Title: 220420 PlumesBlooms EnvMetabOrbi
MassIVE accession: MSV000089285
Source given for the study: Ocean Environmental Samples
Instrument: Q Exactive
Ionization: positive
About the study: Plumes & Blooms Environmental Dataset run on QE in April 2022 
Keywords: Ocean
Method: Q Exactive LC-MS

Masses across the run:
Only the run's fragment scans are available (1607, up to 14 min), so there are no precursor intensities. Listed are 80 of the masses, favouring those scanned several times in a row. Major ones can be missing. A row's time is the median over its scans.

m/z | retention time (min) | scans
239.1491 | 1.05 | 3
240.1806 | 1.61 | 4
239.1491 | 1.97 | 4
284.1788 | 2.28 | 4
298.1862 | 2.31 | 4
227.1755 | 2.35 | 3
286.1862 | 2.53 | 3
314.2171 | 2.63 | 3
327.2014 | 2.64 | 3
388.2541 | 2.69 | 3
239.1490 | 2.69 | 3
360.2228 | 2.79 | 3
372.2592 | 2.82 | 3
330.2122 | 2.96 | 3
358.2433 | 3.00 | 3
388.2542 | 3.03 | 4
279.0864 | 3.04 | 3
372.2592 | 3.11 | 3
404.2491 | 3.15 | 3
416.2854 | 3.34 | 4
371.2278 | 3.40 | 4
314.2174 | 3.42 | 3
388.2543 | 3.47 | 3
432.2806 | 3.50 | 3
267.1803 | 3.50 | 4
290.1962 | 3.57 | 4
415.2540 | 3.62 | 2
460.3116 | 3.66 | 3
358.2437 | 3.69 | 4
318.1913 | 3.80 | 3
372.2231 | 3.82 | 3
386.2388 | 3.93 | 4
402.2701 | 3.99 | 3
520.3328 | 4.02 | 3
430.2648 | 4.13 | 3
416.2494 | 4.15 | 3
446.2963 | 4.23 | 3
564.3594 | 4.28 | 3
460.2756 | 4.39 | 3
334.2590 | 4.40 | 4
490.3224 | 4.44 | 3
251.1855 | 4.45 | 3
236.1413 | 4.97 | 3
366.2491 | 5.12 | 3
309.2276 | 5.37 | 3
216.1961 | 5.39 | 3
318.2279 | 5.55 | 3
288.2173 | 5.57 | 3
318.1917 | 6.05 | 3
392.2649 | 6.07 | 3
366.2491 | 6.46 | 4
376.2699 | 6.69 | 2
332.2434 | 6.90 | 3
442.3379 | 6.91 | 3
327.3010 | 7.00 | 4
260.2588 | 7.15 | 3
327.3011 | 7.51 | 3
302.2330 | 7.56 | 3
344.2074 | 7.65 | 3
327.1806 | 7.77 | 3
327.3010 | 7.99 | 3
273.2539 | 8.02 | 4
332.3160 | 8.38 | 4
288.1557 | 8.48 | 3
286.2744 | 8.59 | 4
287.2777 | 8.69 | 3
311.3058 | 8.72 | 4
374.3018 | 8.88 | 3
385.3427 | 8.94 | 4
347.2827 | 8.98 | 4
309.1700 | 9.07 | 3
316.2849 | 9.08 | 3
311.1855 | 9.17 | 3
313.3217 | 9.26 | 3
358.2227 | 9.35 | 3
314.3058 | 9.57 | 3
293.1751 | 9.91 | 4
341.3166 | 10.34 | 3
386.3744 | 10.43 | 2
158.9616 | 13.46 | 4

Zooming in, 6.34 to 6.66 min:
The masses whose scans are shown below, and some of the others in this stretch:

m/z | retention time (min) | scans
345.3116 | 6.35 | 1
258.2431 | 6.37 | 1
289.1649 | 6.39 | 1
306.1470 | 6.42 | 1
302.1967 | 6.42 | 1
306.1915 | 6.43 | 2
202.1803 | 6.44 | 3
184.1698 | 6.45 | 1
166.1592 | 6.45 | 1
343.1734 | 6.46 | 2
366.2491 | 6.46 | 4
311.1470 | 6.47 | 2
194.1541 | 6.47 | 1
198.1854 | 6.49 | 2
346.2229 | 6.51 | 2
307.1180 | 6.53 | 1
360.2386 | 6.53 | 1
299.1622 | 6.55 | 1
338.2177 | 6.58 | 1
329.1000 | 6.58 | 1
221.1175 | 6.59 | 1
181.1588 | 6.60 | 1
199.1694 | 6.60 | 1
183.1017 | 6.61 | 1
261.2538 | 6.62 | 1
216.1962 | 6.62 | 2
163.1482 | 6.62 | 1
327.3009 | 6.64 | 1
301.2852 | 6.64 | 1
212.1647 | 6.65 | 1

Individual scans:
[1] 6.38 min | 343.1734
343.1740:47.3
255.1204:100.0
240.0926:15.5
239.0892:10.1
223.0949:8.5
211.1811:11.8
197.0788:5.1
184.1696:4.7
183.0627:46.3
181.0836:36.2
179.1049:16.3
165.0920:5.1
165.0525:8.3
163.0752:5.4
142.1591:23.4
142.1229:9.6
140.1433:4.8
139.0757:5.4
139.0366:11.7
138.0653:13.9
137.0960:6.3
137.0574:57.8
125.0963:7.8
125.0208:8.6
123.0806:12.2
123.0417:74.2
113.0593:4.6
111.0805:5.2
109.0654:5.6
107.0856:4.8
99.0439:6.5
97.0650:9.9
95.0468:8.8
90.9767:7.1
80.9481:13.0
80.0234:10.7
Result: Tentative composition C15H28NaO7+. Estimated probability 0.59.
Peak assignments: 343.1740 = C15H28NaO7+ (precursor) | 255.1204 = C11H20NaO5+ | 239.0892 = C10H16NaO5+ | 223.0949 = C10H16NaO4+ | 197.0788 = C8H14NaO4+ | 183.0627 = C7H12NaO4+ | 181.0836 = C8H14NaO3+ | 179.1049 = C9H16NaO2+ | 165.0920 = C10H13O2+ | 165.0525 = C7H10NaO3+ | 163.0752 = C10H11O2+ | 139.0757 = C8H11O2+ | 139.0366 = C5H8NaO3+ | 137.0960 = C9H13O+ | 137.0574 = C6H10NaO2+ | 125.0963 = C8H13O+ | 125.0208 = C4H6NaO3+ | 123.0806 = C8H11O+ | 123.0417 = C5H8NaO2+ | 113.0593 = C6H9O2+ | 111.0805 = C7H11O+ | 109.0654 = C7H9O+ | 107.0856 = C8H11+ | 99.0439 = C5H7O2+ | 97.0650 = C6H9O+ | 95.0468 = C4H8NaO+

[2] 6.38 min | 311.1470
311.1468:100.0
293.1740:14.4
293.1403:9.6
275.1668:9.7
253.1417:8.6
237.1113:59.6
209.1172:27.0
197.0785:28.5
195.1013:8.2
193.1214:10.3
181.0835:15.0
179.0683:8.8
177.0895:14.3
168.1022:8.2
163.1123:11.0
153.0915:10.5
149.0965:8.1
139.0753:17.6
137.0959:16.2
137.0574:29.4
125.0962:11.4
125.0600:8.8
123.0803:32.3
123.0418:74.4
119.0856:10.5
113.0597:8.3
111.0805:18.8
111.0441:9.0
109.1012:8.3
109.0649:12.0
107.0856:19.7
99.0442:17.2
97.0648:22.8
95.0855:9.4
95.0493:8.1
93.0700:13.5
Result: Likely formula C14H24O6 ([M+Na]+, ion C14H24NaO6+). Another ion of the same compound would help confirm this. Estimated probability 0.91.
Peak assignments: 311.1468 = C14H24NaO6+ (precursor) | 253.1417 = C12H22NaO4+ | 209.1172 = C12H17O3+ | 197.0785 = C8H14NaO4+ | 195.1013 = C11H15O3+ | 181.0835 = C8H14NaO3+ | 179.0683 = C8H12NaO3+ | 177.0895 = C9H14NaO2+ | 163.1123 = C11H15O+ | 153.0915 = C9H13O2+ | 149.0965 = C10H13O+ | 139.0753 = C8H11O2+ | 137.0959 = C9H13O+ | 137.0574 = C6H10NaO2+ | 125.0962 = C8H13O+ | 125.0600 = C7H9O2+ | 123.0803 = C8H11O+ | 123.0418 = C5H8NaO2+ | 119.0856 = C9H11+ | 113.0597 = C6H9O2+ | 111.0805 = C7H11O+ | 111.0441 = C6H7O2+ | 109.1012 = C8H13+ | 109.0649 = C7H9O+ | 107.0856 = C8H11+ | 99.0442 = C5H7O2+ | 97.0648 = C6H9O+ | 95.0855 = C7H11+ | 95.0493 = C6H7O+ | 93.0700 = C7H9+

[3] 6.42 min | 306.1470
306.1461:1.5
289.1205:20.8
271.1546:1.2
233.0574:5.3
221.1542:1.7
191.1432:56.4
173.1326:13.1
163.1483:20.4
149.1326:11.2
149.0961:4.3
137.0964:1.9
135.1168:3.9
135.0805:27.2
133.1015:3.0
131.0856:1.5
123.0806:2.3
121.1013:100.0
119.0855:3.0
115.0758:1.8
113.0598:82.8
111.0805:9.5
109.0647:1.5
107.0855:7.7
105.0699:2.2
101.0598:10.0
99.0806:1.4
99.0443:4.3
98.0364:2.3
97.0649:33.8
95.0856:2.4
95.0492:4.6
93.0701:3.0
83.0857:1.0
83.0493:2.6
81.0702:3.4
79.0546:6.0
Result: Neutral losses: NH3 to 289.1205. Formula candidates: C13H25NO5P+ 0.63. Assuming C13H25NO5P+: fragments: 289.1205 C13H22O5P+, 233.0574 C9H14O5P+, 163.1483 C12H19+, 149.1326 C11H17+, 149.0961 C10H13O+, 135.0805 C9H11O+, 121.1013 C9H13+, 113.0598 C6H9O2+, 111.0805 C7H11O+, 107.0855 C8H11+, 101.0598 C5H9O2+, 99.0443 C5H7O2+, 97.0649 C6H9O+, 95.0492 C6H7O+, 79.0546 C6H7+. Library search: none.

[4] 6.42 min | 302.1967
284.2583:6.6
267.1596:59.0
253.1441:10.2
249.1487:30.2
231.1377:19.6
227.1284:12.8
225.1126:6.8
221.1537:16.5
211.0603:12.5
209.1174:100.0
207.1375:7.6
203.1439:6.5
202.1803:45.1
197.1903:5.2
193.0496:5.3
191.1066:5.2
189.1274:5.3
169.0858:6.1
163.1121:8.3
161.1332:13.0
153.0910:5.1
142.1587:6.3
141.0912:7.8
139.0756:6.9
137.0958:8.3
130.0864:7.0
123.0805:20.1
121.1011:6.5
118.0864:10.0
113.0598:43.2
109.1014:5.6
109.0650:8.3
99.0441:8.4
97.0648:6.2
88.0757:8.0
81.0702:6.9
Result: Composition C15H28NO5+; not identified further. Estimated probability 1.00.
Peak assignments: 267.1596 = C15H23O4+ | 253.1441 = C14H21O4+ | 249.1487 = C15H21O3+ | 231.1377 = C15H19O2+ | 227.1284 = C12H19O4+ | 225.1126 = C12H17O4+ | 221.1537 = C14H21O2+ | 209.1174 = C12H17O3+ | 207.1375 = C13H19O2+ | 203.1439 = C14H19O+ | 202.1803 = C11H24NO2+ | 197.1903 = C13H25O+ | 191.1066 = C12H15O2+ | 189.1274 = C13H17O+ | 169.0858 = C9H13O3+ | 163.1121 = C11H15O+ | 161.1332 = C12H17+ | 153.0910 = C9H13O2+ | 141.0912 = C8H13O2+ | 139.0756 = C8H11O2+ | 137.0958 = C9H13O+ | 123.0805 = C8H11O+ | 121.1011 = C9H13+ | 113.0598 = C6H9O2+ | 109.1014 = C8H13+ | 109.0650 = C7H9O+ | 99.0441 = C5H7O2+ | 97.0648 = C6H9O+ | 81.0702 = C6H9+

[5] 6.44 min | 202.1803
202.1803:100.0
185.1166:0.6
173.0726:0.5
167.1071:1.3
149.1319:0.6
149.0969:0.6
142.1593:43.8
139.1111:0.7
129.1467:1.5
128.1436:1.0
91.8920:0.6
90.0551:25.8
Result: Likely formula C11H23NO2 ([M+H]+, ion C11H24NO2+). Estimated probability 0.97.
Peak assignments: 202.1803 = C11H24NO2+ (precursor) | 142.1593 = C9H20N+ | 90.0551 = C3H8NO2+

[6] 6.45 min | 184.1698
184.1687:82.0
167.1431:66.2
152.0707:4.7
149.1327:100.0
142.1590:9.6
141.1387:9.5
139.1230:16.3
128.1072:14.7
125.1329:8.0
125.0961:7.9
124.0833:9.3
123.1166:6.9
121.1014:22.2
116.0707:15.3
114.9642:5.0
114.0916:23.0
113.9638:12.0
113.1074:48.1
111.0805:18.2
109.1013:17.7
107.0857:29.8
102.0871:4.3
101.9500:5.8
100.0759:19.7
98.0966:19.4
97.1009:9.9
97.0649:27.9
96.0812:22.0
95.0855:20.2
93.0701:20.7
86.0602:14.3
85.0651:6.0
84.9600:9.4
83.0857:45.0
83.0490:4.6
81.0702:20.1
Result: Composition C11H22NO+; not identified further. Estimated probability 1.00.
Peak assignments: 184.1687 = C11H22NO+ (precursor) | 167.1431 = C11H19O+ | 149.1327 = C11H17+ | 142.1590 = C9H20N+ | 128.1072 = C7H14NO+ | 125.1329 = C9H17+ | 125.0961 = C8H13O+ | 123.1166 = C9H15+ | 121.1014 = C9H13+ | 114.0916 = C6H12NO+ | 111.0805 = C7H11O+ | 109.1013 = C8H13+ | 107.0857 = C8H11+ | 100.0759 = C5H10NO+ | 98.0966 = C6H12N+ | 97.1009 = C7H13+ | 97.0649 = C6H9O+ | 96.0812 = C6H10N+ | 95.0855 = C7H11+ | 93.0701 = C7H9+ | 86.0602 = C4H8NO+ | 85.0651 = C5H9O+ | 83.0857 = C6H11+ | 83.0490 = C5H7O+ | 81.0702 = C6H9+
Candidates for C11H23NO2 [M+H-H2O]+, with the chance of each: 0.05 3-hydroxyundecanamide, CCCCCCCCC(O)CC(N)=O | 0.95 other

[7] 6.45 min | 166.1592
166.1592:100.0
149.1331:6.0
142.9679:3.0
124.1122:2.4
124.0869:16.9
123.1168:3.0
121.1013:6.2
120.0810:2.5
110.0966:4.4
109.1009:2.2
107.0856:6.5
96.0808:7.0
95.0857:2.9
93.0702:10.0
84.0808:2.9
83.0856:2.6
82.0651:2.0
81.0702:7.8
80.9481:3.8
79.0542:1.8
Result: Composition C11H20N+; not identified further. Estimated probability 0.99.
Peak assignments: 166.1592 = C11H20N+ (precursor) | 149.1331 = C11H17+ | 124.1122 = C8H14N+ | 123.1168 = C9H15+ | 121.1013 = C9H13+ | 110.0966 = C7H12N+ | 109.1009 = C8H13+ | 107.0856 = C8H11+ | 96.0808 = C6H10N+ | 95.0857 = C7H11+ | 93.0702 = C7H9+ | 84.0808 = C5H10N+ | 83.0856 = C6H11+ | 82.0651 = C5H8N+ | 81.0702 = C6H9+ | 79.0542 = C6H7+

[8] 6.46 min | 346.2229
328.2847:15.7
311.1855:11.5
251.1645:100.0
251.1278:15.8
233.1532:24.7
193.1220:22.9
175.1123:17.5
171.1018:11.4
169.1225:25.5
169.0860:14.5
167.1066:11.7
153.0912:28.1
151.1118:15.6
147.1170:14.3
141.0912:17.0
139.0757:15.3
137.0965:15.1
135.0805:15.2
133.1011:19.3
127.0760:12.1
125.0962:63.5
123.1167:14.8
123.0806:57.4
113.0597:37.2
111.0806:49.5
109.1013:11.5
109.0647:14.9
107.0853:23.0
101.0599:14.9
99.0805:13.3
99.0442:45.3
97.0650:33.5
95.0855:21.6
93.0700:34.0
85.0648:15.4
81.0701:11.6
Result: Tentative composition C17H32NO6+. Estimated probability 0.57.
Peak assignments: 311.1855 = C17H27O5+ | 251.1645 = C15H23O3+ | 251.1278 = C14H19O4+ | 233.1532 = C15H21O2+ | 175.1123 = C12H15O+ | 171.1018 = C9H15O3+ | 169.1225 = C10H17O2+ | 169.0860 = C9H13O3+ | 167.1066 = C10H15O2+ | 153.0912 = C9H13O2+ | 151.1118 = C10H15O+ | 147.1170 = C11H15+ | 141.0912 = C8H13O2+ | 139.0757 = C8H11O2+ | 137.0965 = C9H13O+ | 135.0805 = C9H11O+ | 133.1011 = C10H13+ | 127.0760 = C7H11O2+ | 125.0962 = C8H13O+ | 123.1167 = C9H15+ | 123.0806 = C8H11O+ | 113.0597 = C6H9O2+ | 111.0806 = C7H11O+ | 109.1013 = C8H13+ | 109.0647 = C7H9O+ | 107.0853 = C8H11+ | 101.0599 = C5H9O2+ | 99.0805 = C6H11O+ | 99.0442 = C5H7O2+ | 97.0650 = C6H9O+ | 95.0855 = C7H11+ | 93.0700 = C7H9+ | 85.0648 = C5H9O+ | 81.0701 = C6H9+

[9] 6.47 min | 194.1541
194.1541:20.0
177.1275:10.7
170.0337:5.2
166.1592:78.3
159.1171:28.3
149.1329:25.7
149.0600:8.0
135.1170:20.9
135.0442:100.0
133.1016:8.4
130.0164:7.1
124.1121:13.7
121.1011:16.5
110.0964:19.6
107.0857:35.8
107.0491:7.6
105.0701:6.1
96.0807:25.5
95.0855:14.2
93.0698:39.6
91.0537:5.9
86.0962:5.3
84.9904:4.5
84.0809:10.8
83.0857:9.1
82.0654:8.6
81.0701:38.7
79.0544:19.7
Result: Composition C12H20NO+; not identified further. Estimated probability 1.00.
Peak assignments: 194.1541 = C12H20NO+ (precursor) | 177.1275 = C12H17O+ | 166.1592 = C11H20N+ | 159.1171 = C12H15+ | 149.1329 = C11H17+ | 135.1170 = C10H15+ | 133.1016 = C10H13+ | 124.1121 = C8H14N+ | 121.1011 = C9H13+ | 110.0964 = C7H12N+ | 107.0857 = C8H11+ | 107.0491 = C7H7O+ | 105.0701 = C8H9+ | 96.0807 = C6H10N+ | 95.0855 = C7H11+ | 93.0698 = C7H9+ | 91.0537 = C7H7+ | 86.0962 = C5H12N+ | 84.0809 = C5H10N+ | 83.0857 = C6H11+ | 82.0654 = C5H8N+ | 81.0701 = C6H9+ | 79.0544 = C6H7+

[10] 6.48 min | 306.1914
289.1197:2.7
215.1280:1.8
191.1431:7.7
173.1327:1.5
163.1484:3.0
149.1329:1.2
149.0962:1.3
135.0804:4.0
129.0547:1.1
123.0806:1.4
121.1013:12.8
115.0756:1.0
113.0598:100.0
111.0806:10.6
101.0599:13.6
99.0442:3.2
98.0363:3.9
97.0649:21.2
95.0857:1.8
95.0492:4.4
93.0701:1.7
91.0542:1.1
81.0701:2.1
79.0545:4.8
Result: Appears at about the same time as scan 2, and together they fit one molecule, C14H24O6, as [M+Na]+ there and [M+NH4]+ here. The ion is then C14H28NO6+.
Peak assignments: 191.1431 = C13H19O+ | 121.1013 = C9H13+ | 113.0598 = C6H9O2+ | 111.0806 = C7H11O+ | 101.0599 = C5H9O2+ | 97.0649 = C6H9O+ | 95.0492 = C6H7O+ | 79.0545 = C6H7+

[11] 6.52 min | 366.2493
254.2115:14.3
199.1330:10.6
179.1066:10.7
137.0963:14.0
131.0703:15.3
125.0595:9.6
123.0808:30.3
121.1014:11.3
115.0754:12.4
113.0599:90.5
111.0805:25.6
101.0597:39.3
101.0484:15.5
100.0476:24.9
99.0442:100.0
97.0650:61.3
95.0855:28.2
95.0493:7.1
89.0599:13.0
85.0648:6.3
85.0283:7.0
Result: Likely formula C17H32O7 ([M+NH4]+, ion C17H36NO7+). Estimated probability 0.93.
Peak assignments: 254.2115 = C15H28NO2+ | 199.1330 = C11H19O3+ | 179.1066 = C11H15O2+ | 137.0963 = C9H13O+ | 131.0703 = C6H11O3+ | 125.0595 = C7H9O2+ | 123.0808 = C8H11O+ | 121.1014 = C9H13+ | 115.0754 = C6H11O2+ | 113.0599 = C6H9O2+ | 111.0805 = C7H11O+ | 101.0597 = C5H9O2+ | 99.0442 = C5H7O2+ | 97.0650 = C6H9O+ | 95.0855 = C7H11+ | 95.0493 = C6H7O+ | 89.0599 = C4H9O2+ | 85.0648 = C5H9O+ | 85.0283 = C4H5O2+

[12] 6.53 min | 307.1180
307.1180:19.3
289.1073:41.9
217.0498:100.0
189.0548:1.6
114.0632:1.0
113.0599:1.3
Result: Likely formula C16H18O6 ([M+H]+, ion C16H19O6+). Estimated probability 0.94.
Peak assignments: 307.1180 = C16H19O6+ (precursor) | 289.1073 = C16H17O5+ | 217.0498 = C12H9O4+

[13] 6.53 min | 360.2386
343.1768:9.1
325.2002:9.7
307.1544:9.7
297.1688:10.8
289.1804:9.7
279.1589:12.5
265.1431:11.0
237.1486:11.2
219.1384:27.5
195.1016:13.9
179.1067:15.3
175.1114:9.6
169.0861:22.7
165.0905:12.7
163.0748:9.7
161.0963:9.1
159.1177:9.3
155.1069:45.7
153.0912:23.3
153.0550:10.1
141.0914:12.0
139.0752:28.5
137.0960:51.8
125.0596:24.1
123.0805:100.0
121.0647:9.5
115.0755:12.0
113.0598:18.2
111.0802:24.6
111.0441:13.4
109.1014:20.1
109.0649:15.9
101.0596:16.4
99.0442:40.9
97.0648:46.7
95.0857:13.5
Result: Likely formula C18H30O6 ([M+NH4]+, ion C18H34NO6+). Estimated probability 0.96.
Peak assignments: 325.2002 = C18H29O5+ | 289.1804 = C18H25O3+ | 279.1589 = C16H23O4+ | 265.1431 = C15H21O4+ | 195.1016 = C11H15O3+ | 179.1067 = C11H15O2+ | 175.1114 = C12H15O+ | 169.0861 = C9H13O3+ | 165.0905 = C10H13O2+ | 163.0748 = C10H11O2+ | 161.0963 = C11H13O+ | 159.1177 = C12H15+ | 155.1069 = C9H15O2+ | 153.0912 = C9H13O2+ | 153.0550 = C8H9O3+ | 141.0914 = C8H13O2+ | 139.0752 = C8H11O2+ | 137.0960 = C9H13O+ | 125.0596 = C7H9O2+ | 123.0805 = C8H11O+ | 121.0647 = C8H9O+ | 115.0755 = C6H11O2+ | 113.0598 = C6H9O2+ | 111.0802 = C7H11O+ | 111.0441 = C6H7O2+ | 109.1014 = C8H13+ | 109.0649 = C7H9O+ | 101.0596 = C5H9O2+ | 99.0442 = C5H7O2+ | 97.0648 = C6H9O+ | 95.0857 = C7H11+

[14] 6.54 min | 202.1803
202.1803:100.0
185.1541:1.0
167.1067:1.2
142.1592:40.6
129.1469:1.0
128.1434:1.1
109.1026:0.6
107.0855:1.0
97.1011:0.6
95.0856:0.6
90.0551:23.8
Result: Likely formula C11H23NO2 ([M+H]+, ion C11H24NO2+). Estimated probability 0.97. Class: Carboxylic acids and derivatives.
Peak assignments: 202.1803 = C11H24NO2+ (precursor) | 142.1592 = C9H20N+ | 90.0551 = C3H8NO2+

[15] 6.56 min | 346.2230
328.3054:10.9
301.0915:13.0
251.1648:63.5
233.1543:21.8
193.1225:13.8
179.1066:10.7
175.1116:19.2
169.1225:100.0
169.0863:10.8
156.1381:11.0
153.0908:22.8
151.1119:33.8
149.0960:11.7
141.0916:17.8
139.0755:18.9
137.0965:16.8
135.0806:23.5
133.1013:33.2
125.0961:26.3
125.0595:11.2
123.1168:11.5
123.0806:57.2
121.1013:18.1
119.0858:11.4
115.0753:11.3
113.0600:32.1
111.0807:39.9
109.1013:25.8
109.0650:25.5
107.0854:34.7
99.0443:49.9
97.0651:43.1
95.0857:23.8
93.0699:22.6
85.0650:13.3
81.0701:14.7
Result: Tentative composition C17H32NO6+. Estimated probability 0.57.
Peak assignments: 251.1648 = C15H23O3+ | 233.1543 = C15H21O2+ | 179.1066 = C11H15O2+ | 175.1116 = C12H15O+ | 169.1225 = C10H17O2+ | 169.0863 = C9H13O3+ | 156.1381 = C9H18NO+ | 153.0908 = C9H13O2+ | 151.1119 = C10H15O+ | 149.0960 = C10H13O+ | 141.0916 = C8H13O2+ | 139.0755 = C8H11O2+ | 137.0965 = C9H13O+ | 135.0806 = C9H11O+ | 133.1013 = C10H13+ | 125.0961 = C8H13O+ | 125.0595 = C7H9O2+ | 123.1168 = C9H15+ | 123.0806 = C8H11O+ | 121.1013 = C9H13+ | 119.0858 = C9H11+ | 115.0753 = C6H11O2+ | 113.0600 = C6H9O2+ | 111.0807 = C7H11O+ | 109.1013 = C8H13+ | 109.0650 = C7H9O+ | 107.0854 = C8H11+ | 99.0443 = C5H7O2+ | 97.0651 = C6H9O+ | 95.0857 = C7H11+ | 93.0699 = C7H9+ | 85.0650 = C5H9O+ | 81.0701 = C6H9+

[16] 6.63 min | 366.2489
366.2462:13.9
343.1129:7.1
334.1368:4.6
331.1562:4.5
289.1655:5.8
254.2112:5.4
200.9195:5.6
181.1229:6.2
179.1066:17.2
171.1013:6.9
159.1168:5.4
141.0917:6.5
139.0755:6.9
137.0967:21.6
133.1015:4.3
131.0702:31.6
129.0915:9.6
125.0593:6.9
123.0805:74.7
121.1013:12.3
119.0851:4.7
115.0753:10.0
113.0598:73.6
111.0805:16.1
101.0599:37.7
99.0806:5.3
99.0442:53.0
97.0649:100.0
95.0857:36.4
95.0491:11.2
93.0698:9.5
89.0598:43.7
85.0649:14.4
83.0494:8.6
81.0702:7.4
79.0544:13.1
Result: Likely formula C17H32O7 ([M+NH4]+, ion C17H36NO7+). Estimated probability 0.95.
Peak assignments: 366.2462 = C17H36NO7+ (precursor) | 289.1655 = C14H25O6+ | 254.2112 = C15H28NO2+ | 181.1229 = C11H17O2+ | 179.1066 = C11H15O2+ | 171.1013 = C9H15O3+ | 159.1168 = C12H15+ | 141.0917 = C8H13O2+ | 139.0755 = C8H11O2+ | 137.0967 = C9H13O+ | 133.1015 = C10H13+ | 131.0702 = C6H11O3+ | 129.0915 = C7H13O2+ | 125.0593 = C7H9O2+ | 123.0805 = C8H11O+ | 121.1013 = C9H13+ | 119.0851 = C9H11+ | 115.0753 = C6H11O2+ | 113.0598 = C6H9O2+ | 111.0805 = C7H11O+ | 101.0599 = C5H9O2+ | 99.0806 = C6H11O+ | 99.0442 = C5H7O2+ | 97.0649 = C6H9O+ | 95.0857 = C7H11+ | 95.0491 = C6H7O+ | 93.0698 = C7H9+ | 89.0598 = C4H9O2+ | 85.0649 = C5H9O+ | 83.0494 = C5H7O+ | 81.0702 = C6H9+ | 79.0544 = C6H7+

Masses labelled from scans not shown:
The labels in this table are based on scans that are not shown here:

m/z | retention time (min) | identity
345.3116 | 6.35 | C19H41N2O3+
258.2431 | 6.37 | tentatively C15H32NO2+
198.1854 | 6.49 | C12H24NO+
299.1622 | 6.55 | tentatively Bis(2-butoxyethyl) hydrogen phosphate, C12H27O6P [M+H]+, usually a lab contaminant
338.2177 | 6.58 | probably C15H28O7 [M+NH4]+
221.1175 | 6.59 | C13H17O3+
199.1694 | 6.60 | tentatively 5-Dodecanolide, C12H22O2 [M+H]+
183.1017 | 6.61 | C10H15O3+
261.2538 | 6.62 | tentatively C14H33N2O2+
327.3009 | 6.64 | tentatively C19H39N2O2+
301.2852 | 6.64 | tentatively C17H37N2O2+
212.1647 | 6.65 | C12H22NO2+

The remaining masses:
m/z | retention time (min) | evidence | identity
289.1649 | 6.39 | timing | probably [M+H]+ of the molecule that gives 306.1915 (C14H24O6)
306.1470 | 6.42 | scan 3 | unknown
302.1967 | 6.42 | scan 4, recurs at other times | C15H28NO5+ (perhaps background, or a peak's tail)
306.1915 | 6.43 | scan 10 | probably C14H24O6 [M+NH4]+
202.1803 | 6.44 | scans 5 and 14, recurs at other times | probably C11H23NO2 [M+H]+ (perhaps background, or a peak's tail)
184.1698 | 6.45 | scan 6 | C11H22NO+
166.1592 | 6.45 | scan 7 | C11H20N+
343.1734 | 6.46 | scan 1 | tentatively C15H28NaO7+
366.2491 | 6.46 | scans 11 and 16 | probably C17H32O7 [M+NH4]+
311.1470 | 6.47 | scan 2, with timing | probably [M+Na]+ of the molecule that gives 306.1915 (C14H24O6)
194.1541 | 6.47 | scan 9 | C12H20NO+
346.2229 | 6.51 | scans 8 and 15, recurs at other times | tentatively C17H32NO6+ (perhaps background, or a peak's tail)
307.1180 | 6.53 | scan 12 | probably C16H18O6 [M+H]+
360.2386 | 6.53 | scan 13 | probably C18H30O6 [M+NH4]+
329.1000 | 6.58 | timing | probably [M+Na]+ of the molecule that gives 307.1180 (C16H18O6)
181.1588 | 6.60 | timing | probably [M+H-H2O]+ of the molecule that gives 199.1694 (tentatively 5-Dodecanolide)
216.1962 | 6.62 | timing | probably [M+NH4]+ of the molecule that gives 199.1694 (tentatively 5-Dodecanolide)
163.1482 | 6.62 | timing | probably [M+H-2H2O]+ of the molecule that gives 199.1694 (tentatively 5-Dodecanolide)

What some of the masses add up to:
- At 6.43 min, 3 masses probably come from one molecule, C14H24O6: 306.1915 [M+NH4]+, 289.1649 [M+H]+ and 311.1470 [M+Na]+.
- At 6.53 min, 2 masses probably come from one molecule, C16H18O6: 307.1180 [M+H]+ and 329.1000 [M+Na]+.
- At 6.60 min, 4 masses probably come from one molecule, tentatively 5-Dodecanolide (C12H22O2): 199.1694 [M+H]+, 216.1962 [M+NH4]+, 181.1588 [M+H-H2O]+ and 163.1482 [M+H-2H2O]+.